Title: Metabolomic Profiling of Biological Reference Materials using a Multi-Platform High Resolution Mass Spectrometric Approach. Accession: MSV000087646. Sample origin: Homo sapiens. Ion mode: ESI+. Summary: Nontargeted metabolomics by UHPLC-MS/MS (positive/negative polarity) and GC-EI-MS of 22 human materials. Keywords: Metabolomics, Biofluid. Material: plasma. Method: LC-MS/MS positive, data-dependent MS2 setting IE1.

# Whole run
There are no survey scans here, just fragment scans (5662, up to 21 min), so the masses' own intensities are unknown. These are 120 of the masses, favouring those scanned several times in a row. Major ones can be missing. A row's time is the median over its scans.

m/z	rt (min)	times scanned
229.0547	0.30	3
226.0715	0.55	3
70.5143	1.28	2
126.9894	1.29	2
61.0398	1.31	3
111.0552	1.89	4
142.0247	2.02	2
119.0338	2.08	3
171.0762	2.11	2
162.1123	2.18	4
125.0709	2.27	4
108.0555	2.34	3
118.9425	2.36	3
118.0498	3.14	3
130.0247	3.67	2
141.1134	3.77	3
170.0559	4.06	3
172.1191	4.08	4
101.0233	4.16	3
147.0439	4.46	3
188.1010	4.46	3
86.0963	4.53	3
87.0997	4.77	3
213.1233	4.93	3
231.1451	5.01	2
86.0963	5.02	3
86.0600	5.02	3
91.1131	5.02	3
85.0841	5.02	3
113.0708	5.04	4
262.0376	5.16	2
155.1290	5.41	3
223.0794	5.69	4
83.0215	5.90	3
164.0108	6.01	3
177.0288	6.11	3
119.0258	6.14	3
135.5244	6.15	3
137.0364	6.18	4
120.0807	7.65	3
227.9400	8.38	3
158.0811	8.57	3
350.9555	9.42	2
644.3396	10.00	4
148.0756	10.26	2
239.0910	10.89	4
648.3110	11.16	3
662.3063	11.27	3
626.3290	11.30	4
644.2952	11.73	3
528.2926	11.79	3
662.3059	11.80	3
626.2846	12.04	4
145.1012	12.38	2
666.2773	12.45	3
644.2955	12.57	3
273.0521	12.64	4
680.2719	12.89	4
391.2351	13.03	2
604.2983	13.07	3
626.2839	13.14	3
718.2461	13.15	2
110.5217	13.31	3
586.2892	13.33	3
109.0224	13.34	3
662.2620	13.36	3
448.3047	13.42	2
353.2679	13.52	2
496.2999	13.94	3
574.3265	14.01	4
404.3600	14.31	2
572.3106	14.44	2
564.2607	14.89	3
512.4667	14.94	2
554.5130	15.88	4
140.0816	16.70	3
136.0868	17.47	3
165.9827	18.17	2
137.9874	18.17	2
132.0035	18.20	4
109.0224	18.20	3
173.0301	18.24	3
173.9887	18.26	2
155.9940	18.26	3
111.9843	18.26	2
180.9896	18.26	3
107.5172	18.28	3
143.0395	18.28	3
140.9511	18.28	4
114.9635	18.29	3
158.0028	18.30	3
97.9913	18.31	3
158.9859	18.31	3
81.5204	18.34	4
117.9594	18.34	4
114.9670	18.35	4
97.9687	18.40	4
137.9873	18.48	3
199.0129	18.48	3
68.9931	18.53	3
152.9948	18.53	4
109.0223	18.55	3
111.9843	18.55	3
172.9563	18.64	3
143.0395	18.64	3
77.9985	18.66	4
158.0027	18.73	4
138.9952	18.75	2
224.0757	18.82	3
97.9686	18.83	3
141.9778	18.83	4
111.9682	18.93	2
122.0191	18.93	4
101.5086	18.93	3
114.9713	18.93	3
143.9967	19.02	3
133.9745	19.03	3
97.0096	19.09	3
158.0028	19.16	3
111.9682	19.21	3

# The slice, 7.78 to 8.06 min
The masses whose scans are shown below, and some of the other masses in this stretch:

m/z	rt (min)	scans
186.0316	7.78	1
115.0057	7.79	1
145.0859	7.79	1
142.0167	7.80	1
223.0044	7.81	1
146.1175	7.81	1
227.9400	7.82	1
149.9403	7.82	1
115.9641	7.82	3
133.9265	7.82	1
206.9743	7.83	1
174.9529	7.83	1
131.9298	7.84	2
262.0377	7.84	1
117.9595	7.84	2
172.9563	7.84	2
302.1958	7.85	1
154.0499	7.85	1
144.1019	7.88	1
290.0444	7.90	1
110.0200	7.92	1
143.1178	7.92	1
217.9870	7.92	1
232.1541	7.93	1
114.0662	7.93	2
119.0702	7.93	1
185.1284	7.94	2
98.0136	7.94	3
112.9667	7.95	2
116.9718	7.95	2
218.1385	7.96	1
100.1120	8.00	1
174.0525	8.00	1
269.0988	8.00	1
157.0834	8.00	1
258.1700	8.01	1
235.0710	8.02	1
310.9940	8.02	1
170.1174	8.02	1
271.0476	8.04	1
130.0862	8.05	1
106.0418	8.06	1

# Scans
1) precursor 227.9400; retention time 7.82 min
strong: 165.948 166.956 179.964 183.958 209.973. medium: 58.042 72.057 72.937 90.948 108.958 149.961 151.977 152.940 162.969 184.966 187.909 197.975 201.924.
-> Reads as inorganic or metal-containing ion. Confidence 0.80.

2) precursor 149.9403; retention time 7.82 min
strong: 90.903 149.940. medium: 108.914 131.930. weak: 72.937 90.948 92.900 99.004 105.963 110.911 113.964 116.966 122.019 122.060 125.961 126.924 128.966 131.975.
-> Reads as inorganic or metal-containing ion. Confidence 0.80.

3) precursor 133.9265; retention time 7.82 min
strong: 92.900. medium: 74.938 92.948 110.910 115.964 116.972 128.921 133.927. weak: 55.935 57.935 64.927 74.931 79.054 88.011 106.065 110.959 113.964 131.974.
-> Reads as inorganic or metal-containing ion. Confidence 0.80.

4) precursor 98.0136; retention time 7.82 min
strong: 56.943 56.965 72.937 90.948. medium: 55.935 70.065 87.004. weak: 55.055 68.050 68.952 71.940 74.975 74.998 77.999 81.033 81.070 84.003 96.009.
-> Reads as inorganic or metal-containing ion. Confidence 0.80.

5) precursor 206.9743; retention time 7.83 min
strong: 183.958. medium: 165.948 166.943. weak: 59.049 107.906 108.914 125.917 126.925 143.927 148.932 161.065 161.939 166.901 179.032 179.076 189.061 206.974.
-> Reads as inorganic or metal-containing ion. Confidence 0.80.

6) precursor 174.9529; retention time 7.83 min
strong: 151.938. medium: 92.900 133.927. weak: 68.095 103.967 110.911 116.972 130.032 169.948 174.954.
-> Reads as inorganic or metal-containing ion. Confidence 0.80.

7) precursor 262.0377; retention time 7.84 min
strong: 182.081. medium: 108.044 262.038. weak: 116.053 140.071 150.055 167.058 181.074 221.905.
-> Ion C9H12NO6S+, likely [M+H]+ of C9H11NO6S; structure open. Confidence 1.00.
Assigned peaks:
- 108.044: C6H6NO+
- 140.071: C7H10NO2+
- 182.081: C9H12NO3+
- 262.038: C9H12NO6S+ (precursor)
Structure candidates for C9H11NO6S [M+H]+, most likely first:
- (4-acetamido-2-methoxyphenyl) hydrogen sulfate, COc1cc(NC(C)=O)ccc1OS(=O)(=O)O (0.44)
- COc1ccc(NC(C)=O)cc1OS(=O)(=O)O (in silico) (0.08)
- other (0.48)

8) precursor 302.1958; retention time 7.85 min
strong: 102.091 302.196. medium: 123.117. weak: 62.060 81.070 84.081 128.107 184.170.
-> Ion formula C15H28NO5+; adduct and structure open. Confidence 1.00.
Assigned peaks:
- 62.060: C2H8NO+
- 102.091: C5H12NO+
- 123.117: C9H15+
- 302.196: C15H28NO5+ (precursor)

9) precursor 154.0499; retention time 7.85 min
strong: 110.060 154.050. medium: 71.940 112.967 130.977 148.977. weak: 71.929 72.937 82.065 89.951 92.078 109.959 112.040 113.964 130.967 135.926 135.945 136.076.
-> Ion formula C7H8NO3+; adduct and structure open. This ion alone may not settle the call. Confidence 0.92.
Assigned peaks:
- 82.065: C5H8N+
- 110.060: C6H8NO+
- 112.040: C5H6NO2+
- 154.050: C7H8NO3+ (precursor)

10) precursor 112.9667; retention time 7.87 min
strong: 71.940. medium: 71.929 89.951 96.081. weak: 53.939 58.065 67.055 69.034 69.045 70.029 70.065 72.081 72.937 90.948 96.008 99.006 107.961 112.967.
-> Unassigned.

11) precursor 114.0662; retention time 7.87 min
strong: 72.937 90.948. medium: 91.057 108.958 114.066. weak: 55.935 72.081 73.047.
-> Ion formula probably C4H8N3O+. This spectrum alone may not be enough to confirm it. Some main peaks are unassigned, so the spectrum may be mixed.

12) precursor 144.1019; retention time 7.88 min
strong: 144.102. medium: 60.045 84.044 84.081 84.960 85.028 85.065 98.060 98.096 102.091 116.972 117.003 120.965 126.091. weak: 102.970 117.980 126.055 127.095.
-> Ion formula C7H14NO2+; adduct and structure open. Confidence 0.92.
Assigned peaks:
- 60.045: C2H6NO+
- 84.044: C4H6NO+
- 84.081: C5H10N+
- 85.028: C4H5O2+
- 85.065: C5H9O+
- 98.060: C5H8NO+
- 98.096: C6H12N+
- 102.091: C5H12NO+
- 126.091: C7H12NO+
- 144.102: C7H14NO2+ (precursor)

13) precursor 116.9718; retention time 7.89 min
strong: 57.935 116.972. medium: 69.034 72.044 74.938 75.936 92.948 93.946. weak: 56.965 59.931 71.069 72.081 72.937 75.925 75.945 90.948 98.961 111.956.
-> Reads as inorganic or metal-containing ion. Confidence 0.80.

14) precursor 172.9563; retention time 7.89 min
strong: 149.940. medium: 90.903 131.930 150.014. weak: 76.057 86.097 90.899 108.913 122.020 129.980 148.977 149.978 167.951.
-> Reads as inorganic or metal-containing ion. Confidence 0.80.

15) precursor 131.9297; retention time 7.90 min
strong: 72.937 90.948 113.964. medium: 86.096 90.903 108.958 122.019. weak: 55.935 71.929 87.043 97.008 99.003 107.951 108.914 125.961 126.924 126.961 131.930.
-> Reads as inorganic or metal-containing ion. Confidence 0.80.

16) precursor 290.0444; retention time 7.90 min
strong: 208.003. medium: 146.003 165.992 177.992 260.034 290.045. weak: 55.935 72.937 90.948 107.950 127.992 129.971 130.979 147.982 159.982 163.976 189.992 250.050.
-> Probably not a sample metabolite as such: iron adduct ion, FeC10H18O6+. Confidence 0.82.

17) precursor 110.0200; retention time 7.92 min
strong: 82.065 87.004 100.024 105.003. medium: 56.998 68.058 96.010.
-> Reads as inorganic or metal-containing ion. This scan alone may not settle the call. Confidence 0.90.

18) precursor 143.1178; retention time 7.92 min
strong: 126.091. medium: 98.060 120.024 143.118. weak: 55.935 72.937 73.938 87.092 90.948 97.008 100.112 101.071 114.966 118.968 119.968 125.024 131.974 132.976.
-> Ion formula C7H15N2O+; adduct and structure open. Confidence 1.00.
Assigned peaks:
- 98.060: C5H8NO+
- 126.091: C7H12NO+
- 143.118: C7H15N2O+ (precursor)
Structure candidates for C7H14N2O [M+H]+, most likely first:
- N-(3-aminopropyl)-2-methylprop-2-enamide, C=C(C)C(=O)NCCCN (0.08)
- N-(3-aminopropyl)cyclopropanecarboxamide, NCCCNC(=O)C1CC1 (0.06)
- other (0.86)

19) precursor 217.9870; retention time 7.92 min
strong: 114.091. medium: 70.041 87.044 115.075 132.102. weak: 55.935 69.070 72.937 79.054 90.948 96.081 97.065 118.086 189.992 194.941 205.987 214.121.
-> No confident match or formula.

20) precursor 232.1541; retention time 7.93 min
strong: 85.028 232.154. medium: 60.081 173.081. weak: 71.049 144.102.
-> Lipid CAR 4:0 (C11H22NO4, [M]+), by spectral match.
Assigned peaks:
- 60.081: C3H10N+
- 71.049: C4H7O+
- 85.028: C4H5O2+
- 144.102: C7H14NO2+
- 173.081: C8H13O4+
- 232.154: C11H22NO4+ (precursor)

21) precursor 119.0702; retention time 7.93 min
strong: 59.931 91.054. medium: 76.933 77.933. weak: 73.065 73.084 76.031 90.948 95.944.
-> Ion formula probably C5H11O3+. This ion alone may not settle the call. Some main peaks are unassigned, so the spectrum may be mixed.

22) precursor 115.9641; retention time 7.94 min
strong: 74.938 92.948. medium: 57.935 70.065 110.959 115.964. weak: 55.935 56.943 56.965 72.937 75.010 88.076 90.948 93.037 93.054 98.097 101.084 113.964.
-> Probably not a sample metabolite as such: nickel adduct ion, NiC2H4NO+. Confidence 0.82.

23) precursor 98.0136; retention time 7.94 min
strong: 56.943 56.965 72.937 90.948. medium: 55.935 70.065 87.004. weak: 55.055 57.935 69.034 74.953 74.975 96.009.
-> Reads as inorganic or metal-containing ion. Confidence 0.80.

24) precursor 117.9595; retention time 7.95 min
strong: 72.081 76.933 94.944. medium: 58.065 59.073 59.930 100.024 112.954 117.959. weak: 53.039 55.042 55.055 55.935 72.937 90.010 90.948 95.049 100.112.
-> Reads as inorganic or metal-containing ion. Confidence 0.80.

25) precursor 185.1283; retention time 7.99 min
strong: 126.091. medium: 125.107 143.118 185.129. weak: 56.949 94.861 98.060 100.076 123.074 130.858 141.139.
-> [M+H]+ of C9H16N2O2, probably N-[3-(2-oxopyrrolidin-1-yl)propyl]acetamide, CC(=O)NCCCN1CCCC1=O. Confidence 0.75.
Assigned peaks:
- 100.076: C5H10NO+
- 125.107: C7H13N2+
- 126.091: C7H12NO+ (piece *CCCN1CCCC1=O)
- 141.139: C8H17N2+
- 143.118: C7H15N2O+
- 185.129: C9H17N2O2+ (precursor)
Structure candidates for C9H16N2O2 [M+H]+, most likely first:
- N-[3-(2-oxopyrrolidin-1-yl)propyl]acetamide, CC(=O)NCCCN1CCCC1=O (0.75)
- other (0.25)

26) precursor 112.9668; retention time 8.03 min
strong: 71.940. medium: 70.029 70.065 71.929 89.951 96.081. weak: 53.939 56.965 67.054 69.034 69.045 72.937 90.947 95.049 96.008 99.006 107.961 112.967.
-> No confident match or formula.

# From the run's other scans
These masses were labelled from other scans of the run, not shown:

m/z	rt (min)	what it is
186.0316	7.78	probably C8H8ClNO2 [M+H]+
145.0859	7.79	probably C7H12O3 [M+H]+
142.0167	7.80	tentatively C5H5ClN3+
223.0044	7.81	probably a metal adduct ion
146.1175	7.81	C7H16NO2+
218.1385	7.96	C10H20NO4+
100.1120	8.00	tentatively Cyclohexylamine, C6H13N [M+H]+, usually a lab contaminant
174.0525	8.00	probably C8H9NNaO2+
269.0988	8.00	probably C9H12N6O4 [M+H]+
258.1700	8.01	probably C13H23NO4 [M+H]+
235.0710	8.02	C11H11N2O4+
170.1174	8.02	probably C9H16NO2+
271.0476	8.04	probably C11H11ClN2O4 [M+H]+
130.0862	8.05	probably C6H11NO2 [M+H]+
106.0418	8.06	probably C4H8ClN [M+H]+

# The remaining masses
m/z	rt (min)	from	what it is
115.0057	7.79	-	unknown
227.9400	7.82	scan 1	probably an inorganic or metal-containing ion
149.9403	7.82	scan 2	probably an inorganic or metal-containing ion
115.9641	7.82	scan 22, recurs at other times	probably a nickel adduct ion (perhaps background, or a peak's tail)
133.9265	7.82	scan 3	probably an inorganic or metal-containing ion
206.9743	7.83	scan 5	probably an inorganic or metal-containing ion
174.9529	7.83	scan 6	probably an inorganic or metal-containing ion
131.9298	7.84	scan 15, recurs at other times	probably an inorganic or metal-containing ion (perhaps background, or a peak's tail)
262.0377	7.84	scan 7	probably C9H11NO6S [M+H]+
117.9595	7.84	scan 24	probably an inorganic or metal-containing ion
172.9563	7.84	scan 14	probably an inorganic or metal-containing ion
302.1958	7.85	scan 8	C15H28NO5+
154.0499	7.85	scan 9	probably C7H8NO3+
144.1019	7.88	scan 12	C7H14NO2+
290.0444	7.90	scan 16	probably an iron adduct ion
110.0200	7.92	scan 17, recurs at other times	probably an inorganic or metal-containing ion (perhaps background, or a peak's tail)
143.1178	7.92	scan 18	C7H15N2O+
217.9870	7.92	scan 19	unknown
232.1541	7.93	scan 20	putatively CAR 4:0, C11H22NO4 [M]+
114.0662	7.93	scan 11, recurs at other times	tentatively C4H8N3O+ (the spectrum may be mixed) (perhaps background, or a peak's tail)
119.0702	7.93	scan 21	tentatively C5H11O3+ (the spectrum may be mixed)
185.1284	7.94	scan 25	likely N-[3-(2-oxopyrrolidin-1-yl)propyl]acetamide, C9H16N2O2 [M+H]+
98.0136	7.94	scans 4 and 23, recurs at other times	probably an inorganic or metal-containing ion (perhaps background, or a peak's tail)
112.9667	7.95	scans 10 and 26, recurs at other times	unknown (perhaps background, or a peak's tail)
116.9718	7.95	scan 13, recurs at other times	probably an inorganic or metal-containing ion (perhaps background, or a peak's tail)
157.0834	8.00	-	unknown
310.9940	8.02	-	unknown